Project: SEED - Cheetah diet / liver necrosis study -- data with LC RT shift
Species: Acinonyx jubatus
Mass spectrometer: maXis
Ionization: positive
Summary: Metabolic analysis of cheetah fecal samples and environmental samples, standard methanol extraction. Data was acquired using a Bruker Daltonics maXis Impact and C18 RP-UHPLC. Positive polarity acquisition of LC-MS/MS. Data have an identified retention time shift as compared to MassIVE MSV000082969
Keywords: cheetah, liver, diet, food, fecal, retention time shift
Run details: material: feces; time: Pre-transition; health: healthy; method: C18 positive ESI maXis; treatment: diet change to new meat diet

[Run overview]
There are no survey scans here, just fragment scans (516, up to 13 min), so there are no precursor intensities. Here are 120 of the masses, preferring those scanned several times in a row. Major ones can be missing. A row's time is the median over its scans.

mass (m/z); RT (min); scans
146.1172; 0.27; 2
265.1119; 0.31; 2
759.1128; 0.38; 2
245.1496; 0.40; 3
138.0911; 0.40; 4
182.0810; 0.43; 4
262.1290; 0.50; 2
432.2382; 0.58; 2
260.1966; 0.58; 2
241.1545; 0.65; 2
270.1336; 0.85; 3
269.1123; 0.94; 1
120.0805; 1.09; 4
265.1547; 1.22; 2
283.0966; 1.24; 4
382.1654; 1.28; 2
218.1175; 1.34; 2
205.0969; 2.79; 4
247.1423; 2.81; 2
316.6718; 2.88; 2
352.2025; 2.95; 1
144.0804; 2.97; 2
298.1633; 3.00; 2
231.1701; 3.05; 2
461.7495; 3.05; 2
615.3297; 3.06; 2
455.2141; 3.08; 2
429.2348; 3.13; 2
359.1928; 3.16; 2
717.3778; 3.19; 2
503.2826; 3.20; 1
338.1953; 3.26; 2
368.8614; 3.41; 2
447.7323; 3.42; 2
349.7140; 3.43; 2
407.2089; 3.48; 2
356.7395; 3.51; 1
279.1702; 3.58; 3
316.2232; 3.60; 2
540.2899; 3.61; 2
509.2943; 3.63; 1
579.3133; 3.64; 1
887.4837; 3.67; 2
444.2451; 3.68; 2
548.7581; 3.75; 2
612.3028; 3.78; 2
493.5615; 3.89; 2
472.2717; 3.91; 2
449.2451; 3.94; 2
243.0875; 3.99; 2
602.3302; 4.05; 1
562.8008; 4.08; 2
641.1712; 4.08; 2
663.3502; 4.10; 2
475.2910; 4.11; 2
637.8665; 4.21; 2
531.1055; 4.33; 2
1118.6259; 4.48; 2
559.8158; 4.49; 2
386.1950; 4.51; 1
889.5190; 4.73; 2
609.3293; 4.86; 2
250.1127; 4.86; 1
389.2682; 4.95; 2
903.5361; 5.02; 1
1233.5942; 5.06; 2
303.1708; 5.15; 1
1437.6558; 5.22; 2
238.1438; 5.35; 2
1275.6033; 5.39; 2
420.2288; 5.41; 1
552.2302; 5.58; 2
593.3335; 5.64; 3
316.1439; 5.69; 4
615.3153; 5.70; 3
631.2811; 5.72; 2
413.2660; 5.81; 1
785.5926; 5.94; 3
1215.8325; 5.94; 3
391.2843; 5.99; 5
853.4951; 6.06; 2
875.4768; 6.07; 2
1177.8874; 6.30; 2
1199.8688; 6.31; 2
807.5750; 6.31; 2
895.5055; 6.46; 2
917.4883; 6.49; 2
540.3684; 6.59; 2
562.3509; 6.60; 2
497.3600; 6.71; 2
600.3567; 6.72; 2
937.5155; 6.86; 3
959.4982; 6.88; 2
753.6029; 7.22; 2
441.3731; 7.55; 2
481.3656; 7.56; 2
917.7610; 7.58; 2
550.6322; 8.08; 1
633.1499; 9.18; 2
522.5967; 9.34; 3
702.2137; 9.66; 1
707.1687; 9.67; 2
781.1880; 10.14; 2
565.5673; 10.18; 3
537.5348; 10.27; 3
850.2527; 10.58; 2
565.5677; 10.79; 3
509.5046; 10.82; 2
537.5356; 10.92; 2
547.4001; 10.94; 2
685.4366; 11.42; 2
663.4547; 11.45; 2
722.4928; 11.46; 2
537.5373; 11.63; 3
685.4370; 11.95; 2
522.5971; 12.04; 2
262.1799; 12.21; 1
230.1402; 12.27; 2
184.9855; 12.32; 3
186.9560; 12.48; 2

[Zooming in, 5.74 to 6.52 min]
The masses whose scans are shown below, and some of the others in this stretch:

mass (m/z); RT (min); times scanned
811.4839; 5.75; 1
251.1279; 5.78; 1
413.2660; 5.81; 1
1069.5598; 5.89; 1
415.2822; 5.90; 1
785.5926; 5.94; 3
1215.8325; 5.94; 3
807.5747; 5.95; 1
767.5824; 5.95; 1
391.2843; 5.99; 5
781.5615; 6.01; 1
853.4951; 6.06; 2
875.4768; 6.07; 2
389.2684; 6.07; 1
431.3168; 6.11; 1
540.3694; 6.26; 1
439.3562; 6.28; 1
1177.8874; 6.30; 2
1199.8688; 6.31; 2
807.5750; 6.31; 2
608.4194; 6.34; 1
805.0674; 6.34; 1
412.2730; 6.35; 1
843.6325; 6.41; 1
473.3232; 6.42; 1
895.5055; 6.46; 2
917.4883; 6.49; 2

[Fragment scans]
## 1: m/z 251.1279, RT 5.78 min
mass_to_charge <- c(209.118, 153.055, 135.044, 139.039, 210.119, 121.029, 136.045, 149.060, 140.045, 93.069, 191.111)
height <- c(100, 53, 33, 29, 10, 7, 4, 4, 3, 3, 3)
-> Likely formula C14H18O4 ([M+H]+, ion C14H19O4+).
Peak assignments: 209.118 C12H17O3+ (C2H2O lost); 153.055 C8H9O3+ (C6H10O lost); 139.039 C7H7O3+ (C7H12O lost); 135.044 C8H7O2+ (C6H12O2 lost); 121.029 C7H5O2+ (C7H14O2 lost)

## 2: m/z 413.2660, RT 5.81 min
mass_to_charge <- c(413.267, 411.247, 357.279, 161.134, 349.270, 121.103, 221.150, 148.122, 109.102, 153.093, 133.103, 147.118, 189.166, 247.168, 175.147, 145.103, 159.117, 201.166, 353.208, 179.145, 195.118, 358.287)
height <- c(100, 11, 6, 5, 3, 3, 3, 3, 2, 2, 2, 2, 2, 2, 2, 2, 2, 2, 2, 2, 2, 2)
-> Likely formula C24H38O4 ([M+Na]+, ion C24H38NaO4+).

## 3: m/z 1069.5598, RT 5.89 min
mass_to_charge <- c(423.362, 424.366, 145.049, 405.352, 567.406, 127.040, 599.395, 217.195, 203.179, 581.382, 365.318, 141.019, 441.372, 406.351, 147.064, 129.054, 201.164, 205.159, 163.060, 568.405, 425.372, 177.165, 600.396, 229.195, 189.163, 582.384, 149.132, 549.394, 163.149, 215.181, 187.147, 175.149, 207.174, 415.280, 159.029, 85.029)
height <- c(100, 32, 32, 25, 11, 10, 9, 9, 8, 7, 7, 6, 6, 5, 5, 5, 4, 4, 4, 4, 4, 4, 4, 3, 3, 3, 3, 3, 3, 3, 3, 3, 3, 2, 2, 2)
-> [M+H]+ of C54H84O21; probably Soyasaponin bg, CC1=C(O)C(=O)CC(OC2CC(C)(C)CC3C4=CCC5C6(C)CCC(OC7OC(C(=O)O)C(O)C(O)C7OC7OC(CO)C(O)C(O)C7OC7OC(C)C(O)C(O)C7O)C(C)(CO)C6CCC5(C)C4(C)CCC23C)O1 or a near isomer.
Peak assignments: 599.395 C36H55O7+; 441.372 C30H49O2+; 423.362 C30H47O+; 405.352 C30H45+; 365.318 C27H41+; 217.195 C16H25+; 205.159 C14H21O+; 203.179 C15H23+; 201.164 C15H21+; 147.064 C6H11O4+; 145.049 C6H9O4+; 141.019 C6H5O4+; 129.054 C6H9O3+; 127.040 C6H7O3+

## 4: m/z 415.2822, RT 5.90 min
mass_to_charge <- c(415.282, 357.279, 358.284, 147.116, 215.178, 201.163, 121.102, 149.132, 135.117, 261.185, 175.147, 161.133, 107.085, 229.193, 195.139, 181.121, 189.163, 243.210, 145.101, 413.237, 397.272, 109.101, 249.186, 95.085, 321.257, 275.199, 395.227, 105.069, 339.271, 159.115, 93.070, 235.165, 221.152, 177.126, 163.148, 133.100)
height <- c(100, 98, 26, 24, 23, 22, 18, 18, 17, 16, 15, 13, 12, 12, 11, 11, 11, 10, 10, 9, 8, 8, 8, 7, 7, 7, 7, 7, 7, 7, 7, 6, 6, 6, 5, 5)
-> C24H40O4, seen as [M+Na]+. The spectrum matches ChenoDeoxyCholic acid, CC(CCC(=O)O)C1CCC2C3C(O)CC4CC(O)CCC4(C)C3CCC12C (MSI level 2). The spectrum does not separate it from Deoxycholic acid (CC(CCC(=O)O)C1CCC2C3CCC4CC(O)CCC4(C)C3CC(O)C12C). (Lipids and lipid-like molecules > Steroids and steroid derivatives).
Peak assignments: 415.282 precursor; 397.272 C24H38NaO3+ (H2O lost); 357.279 C24H37O2+; 321.257 C24H33+; 275.199 C18H27O2+ (C6H13NaO2 lost); 261.185 C17H25O2+ (C7H15NaO2 lost); 243.210 C18H27+ (C6H13NaO4 lost); 215.178 C16H23+; 201.163 C15H21+; 189.163 C14H21+; 175.147 C13H19+; 163.148 C12H19+; 161.133 C12H17+; 149.132 C11H17+; 145.101 C11H13+; 135.117 C10H15+; 121.102 C9H13+; 109.101 C8H13+; 107.085 C8H11+; 105.069 C8H9+; 95.085 C7H11+

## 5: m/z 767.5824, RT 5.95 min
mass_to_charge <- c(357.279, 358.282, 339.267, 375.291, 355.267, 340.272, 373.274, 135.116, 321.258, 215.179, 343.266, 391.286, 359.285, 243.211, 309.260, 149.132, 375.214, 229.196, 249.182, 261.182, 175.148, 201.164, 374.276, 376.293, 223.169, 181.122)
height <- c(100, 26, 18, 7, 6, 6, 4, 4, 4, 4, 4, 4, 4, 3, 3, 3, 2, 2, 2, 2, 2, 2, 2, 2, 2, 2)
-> Likely formula C48H78O7 ([M+H]+, ion C48H79O7+). Likely class: Steroids and steroid derivatives.
Peak assignments: 373.274 C24H37O3+; 357.279 C24H37O2+; 339.267 C24H35O+; 135.116 C10H15+
Ranked candidates for C48H78O7 [M+H]+: CC(CCC(=O)OC1CCC2(C)C(C1)CC(O)C1C2CCC2(C)C(C(C)CCC(=O)O)CCC12)C1CCC2C3C(O)CC4CC(O)CCC4(C)C3CCC12C: 0.12; CC(CCC(=O)OC1CCC2(C)C(CCC3C2CC(O)C2(C)C(C(C)CCC(=O)O)CCC32)C1)C1CCC2C3CCC4CC(O)CCC4(C)C3CC(O)C12C: 0.08; CC(CCC(=O)O)C1CCC2C3C(O)CC4CC(OC(=O)CCC(C)C5CCC6C7CCC8CC(O)CCC8(C)C7CC(O)C56C)CCC4(C)C3CCC12C: 0.03; CC(CCC(=O)OC1CCC2(C)C(C1)CC(O)C1C2CCC2(C)C(C(C)CCC(=O)O)CCC12)C1CCC2C3CC(O)C4CC(O)CCC4(C)C3CCC12C: 0.03; CC(CCC(=O)OC1CC2CC(O)CCC2(C)C2CCC3(C)C(C(C)CCC(=O)O)CCC3C12)C1CCC2C3C(O)CC4CC(O)CCC4(C)C3CCC12C: 0.03; not listed: 0.71

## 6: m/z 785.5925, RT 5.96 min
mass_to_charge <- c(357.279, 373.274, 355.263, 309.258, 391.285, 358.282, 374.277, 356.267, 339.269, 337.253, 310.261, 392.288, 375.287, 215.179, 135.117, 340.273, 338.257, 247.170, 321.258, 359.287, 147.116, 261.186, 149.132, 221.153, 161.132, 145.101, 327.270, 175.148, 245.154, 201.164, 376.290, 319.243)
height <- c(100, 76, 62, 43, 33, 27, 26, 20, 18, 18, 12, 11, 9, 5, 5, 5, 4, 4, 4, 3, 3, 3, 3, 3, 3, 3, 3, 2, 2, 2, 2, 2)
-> Elutes with scan 4, and the two masses fit one molecule, C24H40O4, as [M+Na]+ there and [2M+H]+ here. So this ion is probably C48H81O8+.
Peak assignments: 391.285 C24H39O4+; 373.274 C24H37O3+; 357.279 C24H37O2+; 355.263 C24H35O2+; 339.269 C24H35O+; 337.253 C24H33O+; 309.258 C23H33+; 247.170 C16H23O2+; 215.179 C16H23+; 135.117 C10H15+

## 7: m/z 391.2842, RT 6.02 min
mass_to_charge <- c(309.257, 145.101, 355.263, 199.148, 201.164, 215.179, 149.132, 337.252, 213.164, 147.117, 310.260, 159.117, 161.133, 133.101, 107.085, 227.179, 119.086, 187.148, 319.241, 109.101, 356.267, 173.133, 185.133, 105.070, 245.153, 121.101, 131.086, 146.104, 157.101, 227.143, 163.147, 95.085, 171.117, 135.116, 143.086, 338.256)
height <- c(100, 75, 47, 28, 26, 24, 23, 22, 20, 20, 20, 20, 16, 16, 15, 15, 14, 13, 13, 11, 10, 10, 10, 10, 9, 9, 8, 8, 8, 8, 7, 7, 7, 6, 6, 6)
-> C24H38O4, seen as [M+H]+. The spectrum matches 12-Ketolithocholic acid, CC(CCC(=O)O)C1CCC2C3CCC4CC(O)CCC4(C)C3CC(=O)C12C (MSI level 2).
Peak assignments: 355.263 C24H35O2+ (2 H2O lost); 337.252 C24H33O+ (3 H2O lost); 319.241 C24H31+; 309.257 C23H33+; 245.153 C16H21O2+ (C8H18O2 lost); 227.179 C17H23+ (C7H16O4 lost); 215.179 C16H23+ (C8H16O4 lost); 213.164 C16H21+ (C8H18O4 lost); 201.164 C15H21+ (C9H18O4 lost); 199.148 C15H19+ (C9H20O4 lost); 187.148 C14H19+; 185.133 C14H17+; 173.133 C13H17+; 171.117 C13H15+; 161.133 C12H17+; 159.117 C12H15+; 157.101 C12H13+; 149.132 C11H17+; 147.117 C11H15+; 145.101 C11H13+; 135.116 C10H15+; 133.101 C10H13+; 131.086 C10H11+; 121.101 C9H13+; 119.086 C9H11+; 109.101 C8H13+; 107.085 C8H11+; 105.070 C8H9+; 95.085 C7H11+

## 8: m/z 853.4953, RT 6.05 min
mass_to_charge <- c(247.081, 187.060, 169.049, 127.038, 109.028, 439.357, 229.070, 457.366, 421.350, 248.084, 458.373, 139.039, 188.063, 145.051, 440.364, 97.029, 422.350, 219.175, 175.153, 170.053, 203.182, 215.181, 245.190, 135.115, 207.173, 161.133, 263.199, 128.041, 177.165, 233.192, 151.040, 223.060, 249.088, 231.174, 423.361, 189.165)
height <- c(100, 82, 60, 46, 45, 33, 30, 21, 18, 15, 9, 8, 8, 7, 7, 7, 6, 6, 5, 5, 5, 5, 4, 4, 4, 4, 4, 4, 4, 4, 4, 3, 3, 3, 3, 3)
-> Likely formula C45H72O15 ([M+H]+, ion C45H73O15+).
Peak assignments: 457.366 C30H49O3+; 439.357 C30H47O2+; 421.350 C23H49O6+; 263.199 C17H27O2+; 247.081 C10H15O7+; 245.190 C17H25O+; 229.070 C10H13O6+; 207.173 C14H23O+; 187.060 C8H11O5+; 169.049 C8H9O4+; 139.039 C7H7O3+; 127.038 C6H7O3+; 109.028 C6H5O2+

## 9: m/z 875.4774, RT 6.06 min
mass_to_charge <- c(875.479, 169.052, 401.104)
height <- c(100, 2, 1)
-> Appears at about the same time as scan 8, and the two masses fit one molecule, C45H72O15, as [M+H]+ there and [M+Na]+ here. The ion is then C45H72NaO15+.

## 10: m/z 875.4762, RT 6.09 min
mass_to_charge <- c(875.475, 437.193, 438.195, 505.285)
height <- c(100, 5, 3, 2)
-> Appears at about the same time as scan 8, and together they fit one molecule, C45H72O15, as [M+H]+ there and [M+Na]+ here. So this ion is probably C45H72NaO15+.
Peak assignments: 875.475 precursor; 505.285 C21H45O13+; 437.193 C24H30NaO6+

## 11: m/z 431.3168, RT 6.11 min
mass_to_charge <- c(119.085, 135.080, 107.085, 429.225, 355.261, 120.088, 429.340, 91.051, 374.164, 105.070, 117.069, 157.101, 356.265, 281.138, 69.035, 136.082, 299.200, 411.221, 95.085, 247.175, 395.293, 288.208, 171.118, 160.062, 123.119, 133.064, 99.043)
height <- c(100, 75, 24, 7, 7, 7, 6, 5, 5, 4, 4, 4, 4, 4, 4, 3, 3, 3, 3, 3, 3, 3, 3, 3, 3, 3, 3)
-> Likely formula C27H42O4 ([M+H]+, ion C27H43O4+).
Peak assignments: 355.261 C24H35O2+ (C3H8O2 lost); 135.080 C9H11O+; 119.085 C9H11+; 117.069 C9H9+; 107.085 C8H11+; 105.070 C8H9+

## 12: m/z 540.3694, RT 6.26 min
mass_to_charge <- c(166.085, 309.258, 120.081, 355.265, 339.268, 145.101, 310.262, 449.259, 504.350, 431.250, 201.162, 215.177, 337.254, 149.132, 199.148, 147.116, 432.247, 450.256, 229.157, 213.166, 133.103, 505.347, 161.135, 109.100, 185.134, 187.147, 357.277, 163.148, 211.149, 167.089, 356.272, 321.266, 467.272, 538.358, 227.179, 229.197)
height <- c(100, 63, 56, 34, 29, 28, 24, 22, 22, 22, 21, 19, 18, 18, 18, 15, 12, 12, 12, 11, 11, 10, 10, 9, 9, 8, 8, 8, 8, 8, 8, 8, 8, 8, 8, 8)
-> [M+H]+ of C33H49NO5; probably Phe-DCA, CC(CCC(=O)NC(Cc1ccccc1)C(=O)O)C1CCC2C3CCC4CC(O)CCC4(C)C3CC(O)C12C or a near isomer. This scan alone may not settle the call.
Peak assignments: 357.277 C24H37O2+ (C9H13NO3 lost); 339.268 C24H35O+; 309.258 C23H33+; 227.179 C17H23+; 199.148 C15H19+; 187.147 C14H19+; 166.085 C9H12NO2+; 163.148 C12H19+; 149.132 C11H17+; 147.116 C11H15+; 145.101 C11H13+; 120.081 C8H10N+; 109.100 C8H13+
Ranked candidates for C33H49NO5 [M+H]+: Phe-DCA, CC(CCC(=O)NC(Cc1ccccc1)C(=O)O)C1CCC2C3CCC4CC(O)CCC4(C)C3CC(O)C12C: 0.29; Phenylalanine conjugated chenodeoxycholic acid, CC(CCC(=O)NC(Cc1ccccc1)C(=O)O)C1CCC2C3C(O)CC4CC(O)CCC4(C)C3CCC12C: 0.07; not listed: 0.64

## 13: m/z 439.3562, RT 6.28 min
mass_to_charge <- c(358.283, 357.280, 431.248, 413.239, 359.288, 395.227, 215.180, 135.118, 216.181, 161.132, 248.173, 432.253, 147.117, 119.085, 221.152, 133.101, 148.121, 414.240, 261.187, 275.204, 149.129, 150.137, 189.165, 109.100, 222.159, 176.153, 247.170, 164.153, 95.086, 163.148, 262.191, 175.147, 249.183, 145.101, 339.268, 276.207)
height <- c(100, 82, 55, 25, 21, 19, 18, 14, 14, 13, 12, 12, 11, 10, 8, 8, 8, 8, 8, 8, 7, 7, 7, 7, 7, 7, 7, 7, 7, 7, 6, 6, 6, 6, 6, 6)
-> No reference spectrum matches. No formula scored well. Low-mass fragments fit 163.148 C12H19+, 161.132 C12H17+, 147.117 C11H15+, 145.101 C11H13+, 133.101 C10H13+.

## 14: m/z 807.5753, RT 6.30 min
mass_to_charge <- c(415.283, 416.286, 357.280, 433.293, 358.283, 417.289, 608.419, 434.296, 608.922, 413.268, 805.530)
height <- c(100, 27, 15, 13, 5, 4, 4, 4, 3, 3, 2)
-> The ion is C48H80NaO8+. Likely class: Steroids and steroid derivatives.
Peak assignments: 357.280 C24H37O2+

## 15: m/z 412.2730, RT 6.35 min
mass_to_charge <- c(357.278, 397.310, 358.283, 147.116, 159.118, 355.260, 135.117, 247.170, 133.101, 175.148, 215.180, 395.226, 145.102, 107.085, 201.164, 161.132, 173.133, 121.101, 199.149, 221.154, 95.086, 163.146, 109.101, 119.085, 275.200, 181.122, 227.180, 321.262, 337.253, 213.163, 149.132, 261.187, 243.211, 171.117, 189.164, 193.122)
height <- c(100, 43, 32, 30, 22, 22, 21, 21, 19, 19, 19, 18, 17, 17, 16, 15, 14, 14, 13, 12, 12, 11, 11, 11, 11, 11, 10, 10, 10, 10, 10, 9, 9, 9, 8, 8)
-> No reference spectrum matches. No formula scored well. Low-mass fragments fit 173.133 C13H17+, 171.117 C13H15+, 161.132 C12H17+, 149.132 C11H17+, 147.116 C11H15+, 135.117 C10H15+, 133.101 C10H13+, 121.101 C9H13+, 119.085 C9H11+, 109.101 C8H13+, 107.085 C8H11+.

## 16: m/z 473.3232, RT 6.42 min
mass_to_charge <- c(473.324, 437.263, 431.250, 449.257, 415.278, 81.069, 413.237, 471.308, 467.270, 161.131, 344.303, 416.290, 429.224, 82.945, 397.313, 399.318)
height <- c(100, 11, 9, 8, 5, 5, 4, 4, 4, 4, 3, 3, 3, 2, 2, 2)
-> Tentative composition C27H46NaO5+.

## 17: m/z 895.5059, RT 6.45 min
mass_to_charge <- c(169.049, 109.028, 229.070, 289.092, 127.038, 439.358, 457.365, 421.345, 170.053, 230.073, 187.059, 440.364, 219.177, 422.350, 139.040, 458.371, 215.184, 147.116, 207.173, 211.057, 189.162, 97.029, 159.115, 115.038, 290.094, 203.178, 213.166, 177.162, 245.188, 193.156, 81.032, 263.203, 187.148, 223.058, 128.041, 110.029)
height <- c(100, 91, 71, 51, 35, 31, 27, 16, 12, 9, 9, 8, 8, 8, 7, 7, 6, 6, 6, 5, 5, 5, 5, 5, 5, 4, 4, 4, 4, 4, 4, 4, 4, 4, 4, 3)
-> The ion is C47H75O16+. Likely class: Prenol lipids.
Peak assignments: 439.358 C30H47O2+; 421.345 C30H45O+; 289.092 C12H17O8+; 229.070 C10H13O6+; 207.173 C14H23O+; 187.059 C8H11O5+; 169.049 C8H9O4+; 147.116 C11H15+; 127.038 C6H7O3+; 115.038 C5H7O3+; 109.028 C6H5O2+; 97.029 C5H5O2+; 81.032 C5H5O+

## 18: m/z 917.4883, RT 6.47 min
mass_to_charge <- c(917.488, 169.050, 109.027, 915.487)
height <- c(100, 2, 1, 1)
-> Tentative composition C47H74NaO16+. This scan alone may not settle the call.

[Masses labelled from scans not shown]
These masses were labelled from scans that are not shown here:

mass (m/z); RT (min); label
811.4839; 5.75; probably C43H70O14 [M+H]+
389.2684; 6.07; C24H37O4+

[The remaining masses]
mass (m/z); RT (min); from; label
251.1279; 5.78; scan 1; probably C14H18O4 [M+H]+
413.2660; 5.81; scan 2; probably C24H38O4 [M+Na]+
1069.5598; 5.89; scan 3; likely Soyasaponin bg or an isomer, C54H84O21 [M+H]+
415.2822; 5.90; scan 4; putatively ChenoDeoxyCholic acid or an isomer, C24H40O4 [M+Na]+
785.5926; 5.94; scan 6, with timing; probably [2M+H]+ of the molecule that gives 415.2822 (putatively ChenoDeoxyCholic acid or an isomer)
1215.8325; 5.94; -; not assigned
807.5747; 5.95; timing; probably [2M+Na]+ of the molecule that gives 415.2822 (putatively ChenoDeoxyCholic acid or an isomer)
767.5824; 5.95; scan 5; probably C48H78O7 [M+H]+
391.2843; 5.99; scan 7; putatively 12-Ketolithocholic acid, C24H38O4 [M+H]+
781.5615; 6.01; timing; probably [2M+H]+ of the molecule that gives 391.2843 (putatively 12-Ketolithocholic acid)
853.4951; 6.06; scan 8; probably C45H72O15 [M+H]+
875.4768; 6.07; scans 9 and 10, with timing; probably [M+Na]+ of the molecule that gives 853.4951 (C45H72O15)
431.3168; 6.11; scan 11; probably C27H42O4 [M+H]+
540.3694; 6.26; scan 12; likely Phe-DCA or an isomer, C33H49NO5 [M+H]+
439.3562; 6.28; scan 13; not assigned
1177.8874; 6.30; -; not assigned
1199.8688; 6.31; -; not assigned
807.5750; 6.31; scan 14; C48H80NaO8+
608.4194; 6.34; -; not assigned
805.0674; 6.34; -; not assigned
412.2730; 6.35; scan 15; not assigned
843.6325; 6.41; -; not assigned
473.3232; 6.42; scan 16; tentatively C27H46NaO5+
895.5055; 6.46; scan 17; C47H75O16+
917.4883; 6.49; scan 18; tentatively C47H74NaO16+

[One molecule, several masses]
- At 5.90 min, 3 masses probably come from one molecule, putatively ChenoDeoxyCholic acid or an isomer (C24H40O4): 415.2822 [M+Na]+, 785.5926 [2M+H]+ and 807.5747 [2M+Na]+.
- At 5.99 min, 2 masses probably come from one molecule, putatively 12-Ketolithocholic acid (C24H38O4): 391.2843 [M+H]+ and 781.5615 [2M+H]+.
- At 6.06 min, 2 masses probably come from one molecule, C45H72O15: 853.4951 [M+H]+ and 875.4768 [M+Na]+.